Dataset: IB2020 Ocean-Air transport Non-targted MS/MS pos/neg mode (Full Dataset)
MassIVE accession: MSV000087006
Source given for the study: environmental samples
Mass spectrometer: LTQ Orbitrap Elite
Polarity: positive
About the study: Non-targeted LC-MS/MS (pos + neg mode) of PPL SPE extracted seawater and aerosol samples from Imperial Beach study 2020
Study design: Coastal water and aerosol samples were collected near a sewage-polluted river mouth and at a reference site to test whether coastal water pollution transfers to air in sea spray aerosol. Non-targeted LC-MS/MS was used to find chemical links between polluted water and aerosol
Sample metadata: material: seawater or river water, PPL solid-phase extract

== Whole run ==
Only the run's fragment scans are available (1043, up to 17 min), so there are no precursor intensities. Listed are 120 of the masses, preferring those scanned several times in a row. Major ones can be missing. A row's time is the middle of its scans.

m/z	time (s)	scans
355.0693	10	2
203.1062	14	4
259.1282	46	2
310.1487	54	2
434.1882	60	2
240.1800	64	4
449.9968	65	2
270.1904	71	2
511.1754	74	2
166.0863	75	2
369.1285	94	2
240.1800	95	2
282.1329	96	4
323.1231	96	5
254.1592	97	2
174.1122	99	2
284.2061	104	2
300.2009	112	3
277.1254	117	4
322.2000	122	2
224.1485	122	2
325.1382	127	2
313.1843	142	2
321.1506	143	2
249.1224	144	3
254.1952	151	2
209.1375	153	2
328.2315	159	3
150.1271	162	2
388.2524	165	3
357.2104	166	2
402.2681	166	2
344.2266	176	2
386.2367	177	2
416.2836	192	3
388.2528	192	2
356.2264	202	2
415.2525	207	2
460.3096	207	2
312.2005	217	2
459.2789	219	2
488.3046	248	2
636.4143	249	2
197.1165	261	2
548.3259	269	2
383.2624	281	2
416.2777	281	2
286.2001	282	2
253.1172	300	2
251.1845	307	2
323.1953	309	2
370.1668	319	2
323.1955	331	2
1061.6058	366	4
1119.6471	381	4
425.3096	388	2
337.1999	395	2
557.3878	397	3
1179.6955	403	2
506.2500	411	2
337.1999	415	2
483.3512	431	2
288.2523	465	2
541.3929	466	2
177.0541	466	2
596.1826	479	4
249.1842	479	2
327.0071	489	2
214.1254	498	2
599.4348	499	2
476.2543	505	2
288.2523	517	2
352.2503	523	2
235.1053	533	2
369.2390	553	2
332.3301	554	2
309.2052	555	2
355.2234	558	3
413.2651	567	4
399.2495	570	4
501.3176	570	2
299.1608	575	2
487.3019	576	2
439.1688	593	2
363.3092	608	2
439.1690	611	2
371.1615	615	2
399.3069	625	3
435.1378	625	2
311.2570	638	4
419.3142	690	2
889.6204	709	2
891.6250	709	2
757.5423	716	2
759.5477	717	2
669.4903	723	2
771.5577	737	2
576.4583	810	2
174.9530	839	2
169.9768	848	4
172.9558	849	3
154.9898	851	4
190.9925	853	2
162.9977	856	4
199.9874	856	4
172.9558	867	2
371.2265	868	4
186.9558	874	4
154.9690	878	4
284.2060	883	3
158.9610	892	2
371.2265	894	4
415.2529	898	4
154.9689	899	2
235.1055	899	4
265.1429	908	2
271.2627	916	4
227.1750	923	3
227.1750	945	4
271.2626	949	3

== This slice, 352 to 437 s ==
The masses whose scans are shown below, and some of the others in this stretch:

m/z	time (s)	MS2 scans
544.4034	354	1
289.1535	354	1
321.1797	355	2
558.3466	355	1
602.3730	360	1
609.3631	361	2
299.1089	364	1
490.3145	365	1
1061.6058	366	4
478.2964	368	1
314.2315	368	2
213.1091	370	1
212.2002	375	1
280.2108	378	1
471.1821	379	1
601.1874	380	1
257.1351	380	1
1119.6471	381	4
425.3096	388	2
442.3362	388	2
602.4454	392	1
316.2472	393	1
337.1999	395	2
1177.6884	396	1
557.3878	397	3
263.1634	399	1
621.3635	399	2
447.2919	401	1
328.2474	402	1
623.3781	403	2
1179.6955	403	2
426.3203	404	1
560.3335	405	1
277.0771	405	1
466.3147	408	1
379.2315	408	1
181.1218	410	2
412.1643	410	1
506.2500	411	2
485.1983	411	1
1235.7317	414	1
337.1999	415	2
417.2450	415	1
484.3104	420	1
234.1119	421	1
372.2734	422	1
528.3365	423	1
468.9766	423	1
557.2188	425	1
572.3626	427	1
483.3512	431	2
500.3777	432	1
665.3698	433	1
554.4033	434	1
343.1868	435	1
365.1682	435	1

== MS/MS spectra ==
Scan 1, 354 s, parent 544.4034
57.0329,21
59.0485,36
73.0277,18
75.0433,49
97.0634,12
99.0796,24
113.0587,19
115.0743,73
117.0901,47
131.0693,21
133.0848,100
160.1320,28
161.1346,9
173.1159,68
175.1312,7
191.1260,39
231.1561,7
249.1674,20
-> Best ion formula, uncertain: C26H58NO10+.
Fragment ions: m/z 249.1674 C12H25O5+; m/z 191.1260 C9H19O4+; m/z 175.1312 C9H19O3+; m/z 173.1159 C9H17O3+; m/z 160.1320 C8H18NO2+; m/z 133.0848 C6H13O3+; m/z 131.0693 C6H11O3+; m/z 117.0901 C6H13O2+; m/z 115.0743 C6H11O2+; m/z 113.0587 C6H9O2+; m/z 99.0796 C6H11O+; m/z 97.0634 C6H9O+; m/z 75.0433 C3H7O2+; m/z 73.0277 C3H5O2+; m/z 59.0485 C3H7O+; m/z 57.0329 C3H5O+

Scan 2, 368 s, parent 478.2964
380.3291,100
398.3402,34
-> Tentative formulas, best first: C27H44NO4S+, score 0.30.

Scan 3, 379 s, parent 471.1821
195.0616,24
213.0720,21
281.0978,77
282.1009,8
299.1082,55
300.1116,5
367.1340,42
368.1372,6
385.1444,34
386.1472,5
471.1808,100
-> Likely CC(O)CC(=O)OC(C)CC(=O)OC(C)CC(=O)OC(C)CC(=O)OC(C)CC(=O)O (C20H32O11, [M+Na]+). Likely class: Carboxylic acids and derivatives.
Ranked candidates for C20H32O11 [M+Na]+: CC(O)CC(=O)OC(C)CC(=O)OC(C)CC(=O)OC(C)CC(=O)OC(C)CC(=O)O, p=0.78; other, p=0.22
Fragment ions: m/z 471.1808 precursor; m/z 385.1444 C16H26NaO9+ loss of C4H6O2; m/z 367.1340 C16H24NaO8+; m/z 299.1082 C12H20NaO7+; m/z 281.0978 C12H18NaO6+; m/z 213.0720 C8H14NaO5+; m/z 195.0616 C8H12NaO4+

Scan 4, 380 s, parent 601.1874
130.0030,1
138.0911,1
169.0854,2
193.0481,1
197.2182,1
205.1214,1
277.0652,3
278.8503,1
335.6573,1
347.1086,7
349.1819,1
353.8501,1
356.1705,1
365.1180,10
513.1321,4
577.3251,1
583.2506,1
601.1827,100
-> Tentatively O=C(OCCOCCO)c1ccccc1C(=O)OCCOCCOC(=O)c1ccccc1C(=O)OCCOCCO (C28H34O13, [M+Na]+). Likely class: Carboxylic acids and derivatives.
Ranked candidates for C28H34O13 [M+Na]+: O=C(OCCOCCO)c1ccccc1C(=O)OCCOCCOC(=O)c1ccccc1C(=O)OCCOCCO, p=0.66; other, p=0.34
Fragment ions: m/z 601.1827 precursor; m/z 513.1321 C24H26NaO11+ loss of C4H8O2; m/z 365.1180 C16H22NaO8+; m/z 347.1086 C16H20NaO7+; m/z 205.1214 C13H17O2+; m/z 193.0481 C10H9O4+; m/z 169.0854 C9H13O3+

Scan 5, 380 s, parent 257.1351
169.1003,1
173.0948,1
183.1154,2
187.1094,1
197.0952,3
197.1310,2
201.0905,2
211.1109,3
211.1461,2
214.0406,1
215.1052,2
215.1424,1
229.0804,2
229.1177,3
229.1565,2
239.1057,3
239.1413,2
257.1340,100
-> Best ion formula, uncertain: C11H22NaO5+. Another ion of the same compound would help confirm this.

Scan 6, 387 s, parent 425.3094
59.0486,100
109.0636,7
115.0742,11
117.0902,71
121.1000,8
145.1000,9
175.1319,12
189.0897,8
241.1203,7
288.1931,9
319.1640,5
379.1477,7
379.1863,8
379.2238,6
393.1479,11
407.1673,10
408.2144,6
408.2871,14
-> Likely PPG (7), CC(O)COC(C)COC(C)COC(C)COC(C)COC(C)COC(C)CO (C21H44O8, [M+H]+). Likely class: Organooxygen compounds.
Ranked candidates for C21H44O8 [M+H]+: PPG (7), CC(O)COC(C)COC(C)COC(C)COC(C)COC(C)COC(C)CO, p=0.79; CC(O)COCC(C)OCC(C)OCC(C)OCC(C)OCC(C)OCC(C)O, p=0.14; other, p=0.07
Fragment ions: m/z 189.0897 C12H13O2+; m/z 175.1319 C9H19O3+; m/z 145.1000 C11H13+; m/z 121.1000 C9H13+; m/z 117.0902 C6H13O2+; m/z 115.0742 C6H11O2+; m/z 109.0636 C7H9O+; m/z 59.0486 C3H7O+

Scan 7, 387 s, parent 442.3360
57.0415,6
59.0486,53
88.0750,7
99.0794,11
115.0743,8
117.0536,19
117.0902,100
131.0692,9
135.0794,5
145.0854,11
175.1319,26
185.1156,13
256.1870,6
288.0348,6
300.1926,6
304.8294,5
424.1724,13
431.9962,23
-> Appears at about the same time as scan 6, and together they fit one molecule, C21H44O8, as [M+H]+ there and [M+NH4]+ here. Likely PPG (7), CC(O)COC(C)COC(C)COC(C)COC(C)COC(C)COC(C)CO (C21H44O8, [M+NH4]+). Likely class: Organooxygen compounds.
Ranked candidates for C21H44O8 [M+NH4]+: PPG (7), CC(O)COC(C)COC(C)COC(C)COC(C)COC(C)COC(C)CO, p=0.86; other, p=0.14
Fragment ions: m/z 185.1156 C10H17O3+; m/z 175.1319 C9H19O3+; m/z 145.0854 C7H13O3+; m/z 135.0794 C9H11O+; m/z 131.0692 C6H11O3+; m/z 117.0902 C6H13O2+; m/z 117.0536 C5H9O3+; m/z 115.0743 C6H11O2+; m/z 99.0794 C6H11O+; m/z 59.0486 C3H7O+

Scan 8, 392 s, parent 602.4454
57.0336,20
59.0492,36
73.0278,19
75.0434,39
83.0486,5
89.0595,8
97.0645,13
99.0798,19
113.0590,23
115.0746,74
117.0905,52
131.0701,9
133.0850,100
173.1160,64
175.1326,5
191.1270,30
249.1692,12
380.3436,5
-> Best ion formula, uncertain: C29H64NO11+.
Fragment ions: m/z 191.1270 C9H19O4+; m/z 175.1326 C9H19O3+; m/z 173.1160 C9H17O3+; m/z 133.0850 C6H13O3+; m/z 131.0701 C6H11O3+; m/z 117.0905 C6H13O2+; m/z 115.0746 C6H11O2+; m/z 113.0590 C6H9O2+; m/z 99.0798 C6H11O+; m/z 97.0645 C6H9O+; m/z 89.0595 C4H9O2+; m/z 83.0486 C5H7O+; m/z 75.0434 C3H7O2+; m/z 73.0278 C3H5O2+; m/z 59.0492 C3H7O+; m/z 57.0336 C3H5O+

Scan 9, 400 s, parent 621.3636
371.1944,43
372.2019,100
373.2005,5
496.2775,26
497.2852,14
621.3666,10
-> C35H49N4O6+; most likely C35H48N4O6 as [M+H]+. No structure assigned. Likely class: Tetrapyrroles and derivatives.
Ranked candidates for C35H48N4O6 [M+H]+: CCC1=C(C)C(Cc2[nH]c(C=C3N=C(CC4NC(=O)C(C)C4CC)C(C)=C3CCC(=O)OC)c(CCC(=O)OC)c2C)NC1=O (in silico), p=0.18; other, p=0.82
Fragment ions: m/z 621.3666 precursor; m/z 496.2775 C28H38N3O5+; m/z 372.2019 C21H28N2O4+•; m/z 371.1944 C21H27N2O4+

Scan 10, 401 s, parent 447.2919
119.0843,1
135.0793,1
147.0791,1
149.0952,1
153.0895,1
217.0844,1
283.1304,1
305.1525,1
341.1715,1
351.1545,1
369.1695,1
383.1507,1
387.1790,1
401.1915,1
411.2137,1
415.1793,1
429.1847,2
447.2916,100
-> The ion is C21H44NaO8+. Another ion of the same compound would help confirm this.

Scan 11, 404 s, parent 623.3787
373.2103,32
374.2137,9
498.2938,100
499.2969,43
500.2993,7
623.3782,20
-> Best ion formula, uncertain: C35H51N4O6+.
Fragment ions: m/z 623.3782 precursor; m/z 498.2938 C28H40N3O5+; m/z 373.2103 C21H29N2O4+

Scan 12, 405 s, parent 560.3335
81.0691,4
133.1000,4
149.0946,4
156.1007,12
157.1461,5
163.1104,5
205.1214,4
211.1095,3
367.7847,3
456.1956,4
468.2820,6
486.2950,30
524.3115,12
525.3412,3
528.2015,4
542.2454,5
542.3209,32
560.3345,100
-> Losses from the precursor: H2O to 542.3209, 2 H2O to 524.3115. Low-mass fragments fit 163.1104 C11H15O+, 156.1007 C8H14NO2+, 133.1000 C10H13+, 81.0691 C6H9+.

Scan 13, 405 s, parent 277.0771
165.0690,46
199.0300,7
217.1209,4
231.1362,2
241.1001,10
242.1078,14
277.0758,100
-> Tentatively (2-Chlorophenyl)diphenylmethanol, OC(c1ccccc1)(c1ccccc1)c1ccccc1Cl (C19H15ClO, [M+H-H2O]+). Likely class: Triphenyl compounds.
Ranked candidates: (2-Chlorophenyl)diphenylmethanol, OC(c1ccccc1)(c1ccccc1)c1ccccc1Cl as [M+H-H2O]+, p=0.69; (4-chlorophenyl)-diphenylmethanol, OC(c1ccccc1)(c1ccccc1)c1ccc(Cl)cc1 as [M+H-H2O]+, p=0.07; 9-(2-chlorophenyl)-9H-fluorene, Clc1ccccc1C1c2ccccc2-c2ccccc21 as [M+H]+, p=0.07; other, p=0.17
Fragment ions: m/z 277.0758 precursor; m/z 242.1078 C19H14+•; m/z 241.1001 C19H13+ loss of HCl; m/z 199.0300 C13H8Cl+ loss of C6H6; m/z 165.0690 C13H9+

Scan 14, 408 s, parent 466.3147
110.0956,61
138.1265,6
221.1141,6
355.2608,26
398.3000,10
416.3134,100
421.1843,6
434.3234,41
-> Best ion formula, uncertain: C26H44NO6+.

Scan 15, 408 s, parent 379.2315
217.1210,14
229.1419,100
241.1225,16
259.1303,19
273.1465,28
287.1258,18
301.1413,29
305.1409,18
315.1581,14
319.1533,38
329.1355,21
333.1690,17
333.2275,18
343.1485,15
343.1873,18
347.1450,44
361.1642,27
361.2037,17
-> The ion is C18H35O8+. This scan alone may not settle the call.

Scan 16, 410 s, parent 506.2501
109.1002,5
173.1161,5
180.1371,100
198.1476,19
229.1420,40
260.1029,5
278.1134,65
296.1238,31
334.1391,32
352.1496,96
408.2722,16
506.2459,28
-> Losses from the precursor: H3PO4 to 408.2722. Tentative formulas, best first: C23H41NO9P+, score 0.79; C28H37NNaO6+, score 0.13. If right, neutral C23H40NO9P, [M+H]+. Under C23H41NO9P+: fragment formulas: 408.2722 C23H38NO5+, 352.1496 C14H27NO7P+, 334.1391 C14H25NO6P+, 296.1238 C11H23NO6P+, 278.1134 C11H21NO5P+, 260.1029 C11H19NO4P+, 229.1420 C12H21O4+, 198.1476 C11H20NO2+, 180.1371 C11H18NO+, 173.1161 C9H17O3+, 109.1002 C8H13+.

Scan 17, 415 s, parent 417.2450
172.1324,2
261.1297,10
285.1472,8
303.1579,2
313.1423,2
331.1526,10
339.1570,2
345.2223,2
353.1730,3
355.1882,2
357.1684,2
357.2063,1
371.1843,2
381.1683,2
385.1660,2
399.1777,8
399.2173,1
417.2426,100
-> C19H38NaO8+; most likely C19H38O8 as [M+Na]+. No structure assigned.

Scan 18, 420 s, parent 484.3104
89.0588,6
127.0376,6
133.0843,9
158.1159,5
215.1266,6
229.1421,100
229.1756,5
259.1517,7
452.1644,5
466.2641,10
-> C22H46NO10+; most likely C22H42O10 as [M+NH4]+. No structure assigned.
Ranked candidates for C22H42O10 [M+NH4]+: bis[2-[2-(2-hydroxyethoxy)ethoxy]ethyl] decanedioate, O=C(CCCCCCCCC(=O)OCCOCCOCCO)OCCOCCOCCO, p=0.20; O=C(O)CCCCCCCCC(=O)OCCOCCOCCOCCOCCOCCO (in silico), p=0.14; other, p=0.66
Fragment ions: m/z 259.1517 C13H23O5+; m/z 229.1421 C12H21O4+; m/z 215.1266 C11H19O4+; m/z 158.1159 C8H16NO2+; m/z 133.0843 C6H13O3+; m/z 127.0376 C6H7O3+; m/z 89.0588 C4H9O2+

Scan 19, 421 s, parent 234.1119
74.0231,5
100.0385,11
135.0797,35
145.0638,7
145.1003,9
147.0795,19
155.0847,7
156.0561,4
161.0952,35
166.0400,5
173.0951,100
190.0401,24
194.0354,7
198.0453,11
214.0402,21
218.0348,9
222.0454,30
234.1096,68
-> C13H16NO3+; most likely C13H15NO3 as [M+H]+. No structure assigned. Likely class: Phenol ethers.
Fragment ions: m/z 234.1096 precursor; m/z 173.0951 C12H13O+ loss of CH3NO2; m/z 161.0952 C11H13O+ loss of C2H3NO2; m/z 155.0847 C12H11+ loss of CH5NO3; m/z 147.0795 C10H11O+ loss of C3H5NO2; m/z 145.1003 C11H13+ loss of C2H3NO3; m/z 145.0638 C10H9O+ loss of C3H7NO2; m/z 135.0797 C9H11O+ loss of C4H5NO2; m/z 100.0385 C4H6NO2+; m/z 74.0231 C2H4NO2+

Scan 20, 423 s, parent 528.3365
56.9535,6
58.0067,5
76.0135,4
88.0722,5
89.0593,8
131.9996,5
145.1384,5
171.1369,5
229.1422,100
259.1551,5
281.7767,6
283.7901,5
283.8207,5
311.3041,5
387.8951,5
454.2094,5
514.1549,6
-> C24H50NO11+; most likely C24H46O11 as [M+NH4]+. No structure assigned. This scan alone may not settle the call.
Fragment ions: m/z 229.1422 C12H21O4+; m/z 171.1369 C10H19O2+; m/z 89.0593 C4H9O2+

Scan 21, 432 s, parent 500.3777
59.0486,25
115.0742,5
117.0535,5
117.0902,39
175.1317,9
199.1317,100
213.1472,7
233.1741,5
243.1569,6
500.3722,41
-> Likely PPG (8), CC(O)COC(C)COC(C)COC(C)COC(C)COC(C)COC(C)COC(C)CO (C24H50O9, [M+NH4]+). Likely class: Organooxygen compounds.
Ranked candidates for C24H50O9 [M+NH4]+: PPG (8), CC(O)COC(C)COC(C)COC(C)COC(C)COC(C)COC(C)COC(C)CO, p=0.78; CC(O)COC(C)COC(C)COC(C)COCC(C)OCC(C)OCC(C)OCC(C)O, p=0.04; other, p=0.18
Fragment ions: m/z 500.3722 precursor; m/z 243.1569 C13H23O4+; m/z 233.1741 C12H25O4+; m/z 213.1472 C12H21O3+; m/z 199.1317 C11H19O3+; m/z 175.1317 C9H19O3+; m/z 117.0902 C6H13O2+; m/z 117.0535 C5H9O3+; m/z 115.0742 C6H11O2+; m/z 59.0486 C3H7O+

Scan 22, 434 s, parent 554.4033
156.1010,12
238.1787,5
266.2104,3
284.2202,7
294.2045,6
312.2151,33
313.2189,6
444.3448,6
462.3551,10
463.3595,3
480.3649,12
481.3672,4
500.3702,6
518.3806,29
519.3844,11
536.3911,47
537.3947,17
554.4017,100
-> C31H56NO7+; most likely C31H55NO7 as [M+H]+. No structure assigned.
Fragment ions: m/z 554.4017 precursor; m/z 536.3911 C31H54NO6+ loss of H2O; m/z 518.3806 C31H52NO5+ loss of 2 H2O; m/z 500.3702 C31H50NO4+ loss of 3 H2O; m/z 480.3649 C28H50NO5+ loss of C3H6O2; m/z 462.3551 C28H48NO4+ loss of C3H8O3; m/z 444.3448 C28H46NO3+; m/z 312.2151 C17H30NO4+; m/z 294.2045 C17H28NO3+; m/z 284.2202 C16H30NO3+; m/z 266.2104 C16H28NO2+; m/z 238.1787 C14H24NO2+; m/z 156.1010 C8H14NO2+

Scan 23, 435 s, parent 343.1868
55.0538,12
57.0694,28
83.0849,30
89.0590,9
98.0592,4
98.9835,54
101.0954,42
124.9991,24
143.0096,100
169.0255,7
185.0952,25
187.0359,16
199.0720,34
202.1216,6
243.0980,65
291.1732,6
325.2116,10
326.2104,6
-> Tentatively bis(2-butoxyethyl) 2-hydroxyethyl phosphate, CCCCOCCOP(=O)(OCCO)OCCOCCCC or a related isomer (C14H31O7P, [M+H]+). Likely class: Organic phosphoric acids and derivatives.
Ranked candidates for C14H31O7P [M+H]+: bis(2-butoxyethyl) 2-hydroxyethyl phosphate, CCCCOCCOP(=O)(OCCO)OCCOCCCC, p=0.39; CCCCOCCOCCOP(=O)(O)OCCOCCCC (in silico), p=0.04; other, p=0.57
Fragment ions: m/z 243.0980 C8H20O6P+; m/z 199.0720 C6H16O5P+; m/z 187.0359 C4H12O6P+; m/z 185.0952 C13H13O+; m/z 169.0255 C4H10O5P+; m/z 143.0096 C2H8O5P+; m/z 124.9991 C2H6O4P+; m/z 101.0954 C6H13O+; m/z 98.9835 H4O4P+; m/z 89.0590 C4H9O2+; m/z 83.0849 C6H11+; m/z 57.0694 C4H9+; m/z 55.0538 C4H7+

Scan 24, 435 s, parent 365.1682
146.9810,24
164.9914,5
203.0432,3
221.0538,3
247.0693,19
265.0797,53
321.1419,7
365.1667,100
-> Comes out with scan 23, and the two masses fit one molecule, C14H31O7P, as [M+H]+ there and [M+Na]+ here. Likely bis(2-butoxyethyl) 2-hydroxyethyl phosphate, CCCCOCCOP(=O)(OCCO)OCCOCCCC (C14H31O7P, [M+Na]+). Likely class: Organic phosphoric acids and derivatives.
Ranked candidates for C14H31O7P [M+Na]+: bis(2-butoxyethyl) 2-hydroxyethyl phosphate, CCCCOCCOP(=O)(OCCO)OCCOCCCC, p=0.73; other, p=0.27
Fragment ions: m/z 365.1667 precursor; m/z 321.1419 C12H27NaO6P+ loss of C2H4O; m/z 265.0797 C8H19NaO6P+; m/z 247.0693 C8H17NaO5P+; m/z 221.0538 C6H15NaO5P+; m/z 203.0432 C6H13NaO4P+; m/z 164.9914 C2H7NaO5P+; m/z 146.9810 C2H5NaO4P+

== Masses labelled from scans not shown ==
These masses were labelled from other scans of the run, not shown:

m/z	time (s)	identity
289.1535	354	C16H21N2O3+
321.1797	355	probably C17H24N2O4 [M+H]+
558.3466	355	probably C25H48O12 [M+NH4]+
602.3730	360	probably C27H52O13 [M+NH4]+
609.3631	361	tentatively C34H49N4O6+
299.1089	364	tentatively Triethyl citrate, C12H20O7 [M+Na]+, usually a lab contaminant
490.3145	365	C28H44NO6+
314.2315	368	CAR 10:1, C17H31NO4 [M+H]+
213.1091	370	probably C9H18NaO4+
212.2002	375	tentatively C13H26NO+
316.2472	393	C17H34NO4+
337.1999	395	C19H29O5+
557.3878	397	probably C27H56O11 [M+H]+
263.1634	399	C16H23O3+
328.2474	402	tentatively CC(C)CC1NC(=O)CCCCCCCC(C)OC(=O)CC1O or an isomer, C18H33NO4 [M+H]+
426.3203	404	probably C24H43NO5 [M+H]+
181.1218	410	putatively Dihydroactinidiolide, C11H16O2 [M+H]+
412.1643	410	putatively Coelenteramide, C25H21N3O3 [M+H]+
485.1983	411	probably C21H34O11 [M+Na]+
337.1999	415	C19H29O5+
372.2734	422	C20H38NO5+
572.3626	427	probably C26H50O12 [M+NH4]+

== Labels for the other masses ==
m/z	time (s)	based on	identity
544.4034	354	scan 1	tentatively C26H58NO10+
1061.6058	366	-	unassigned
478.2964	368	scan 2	unassigned
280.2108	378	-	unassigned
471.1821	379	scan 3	likely CC(O)CC(=O)OC(C)CC(=O)OC(C)CC(=O)OC(C)CC(=O)OC(C)CC(=O)O, C20H32O11 [M+Na]+
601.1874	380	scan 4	tentatively O=C(OCCOCCO)c1ccccc1C(=O)OCCOCCOC(=O)c1ccccc1C(=O)OCCOCCO, C28H34O13 [M+Na]+, usually a lab contaminant
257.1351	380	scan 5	tentatively C11H22NaO5+
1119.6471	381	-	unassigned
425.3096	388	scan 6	likely PPG (7), C21H44O8 [M+H]+, usually a lab contaminant
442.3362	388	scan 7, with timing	probably [M+NH4]+ of the molecule that gives 425.3096 (likely PPG (7)), usually a lab contaminant
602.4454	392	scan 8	tentatively C29H64NO11+
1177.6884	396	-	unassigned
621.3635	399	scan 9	probably C35H48N4O6 [M+H]+
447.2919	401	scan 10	probably C21H44NaO8+
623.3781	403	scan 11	tentatively C35H51N4O6+
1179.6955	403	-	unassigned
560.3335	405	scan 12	unassigned
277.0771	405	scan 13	tentatively (2-Chlorophenyl)diphenylmethanol, C19H15ClO [M+H-H2O]+
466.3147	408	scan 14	tentatively C26H44NO6+
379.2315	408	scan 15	probably C18H35O8+
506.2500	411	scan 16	unassigned
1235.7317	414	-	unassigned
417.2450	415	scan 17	probably C19H38O8 [M+Na]+
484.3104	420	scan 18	probably C22H42O10 [M+NH4]+
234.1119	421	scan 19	probably C13H15NO3 [M+H]+
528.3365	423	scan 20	probably C24H46O11 [M+NH4]+
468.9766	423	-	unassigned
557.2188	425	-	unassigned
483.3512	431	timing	probably [M+H]+ of the molecule that gives 500.3777 (likely PPG (8)), usually a lab contaminant
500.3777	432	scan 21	likely PPG (8), C24H50O9 [M+NH4]+, usually a lab contaminant
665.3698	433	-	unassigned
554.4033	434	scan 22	probably C31H55NO7 [M+H]+
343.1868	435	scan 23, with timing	probably [M+H]+ of the molecule that gives 365.1682 (likely bis(2-butoxyethyl) 2-hydroxyethyl phosphate), usually a lab contaminant
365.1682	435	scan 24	likely bis(2-butoxyethyl) 2-hydroxyethyl phosphate, C14H31O7P [M+Na]+, usually a lab contaminant

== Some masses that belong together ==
- At 388 s, 2 masses probably come from one molecule, likely PPG (7) (C21H44O8), usually a lab contaminant: 425.3096 [M+H]+ and 442.3362 [M+NH4]+.
- At 432 s, 2 masses probably come from one molecule, likely PPG (8) (C24H50O9), usually a lab contaminant: 500.3777 [M+NH4]+ and 483.3512 [M+H]+.
- At 435 s, 2 masses probably come from one molecule, likely bis(2-butoxyethyl) 2-hydroxyethyl phosphate (C14H31O7P), usually a lab contaminant: 365.1682 [M+Na]+ and 343.1868 [M+H]+.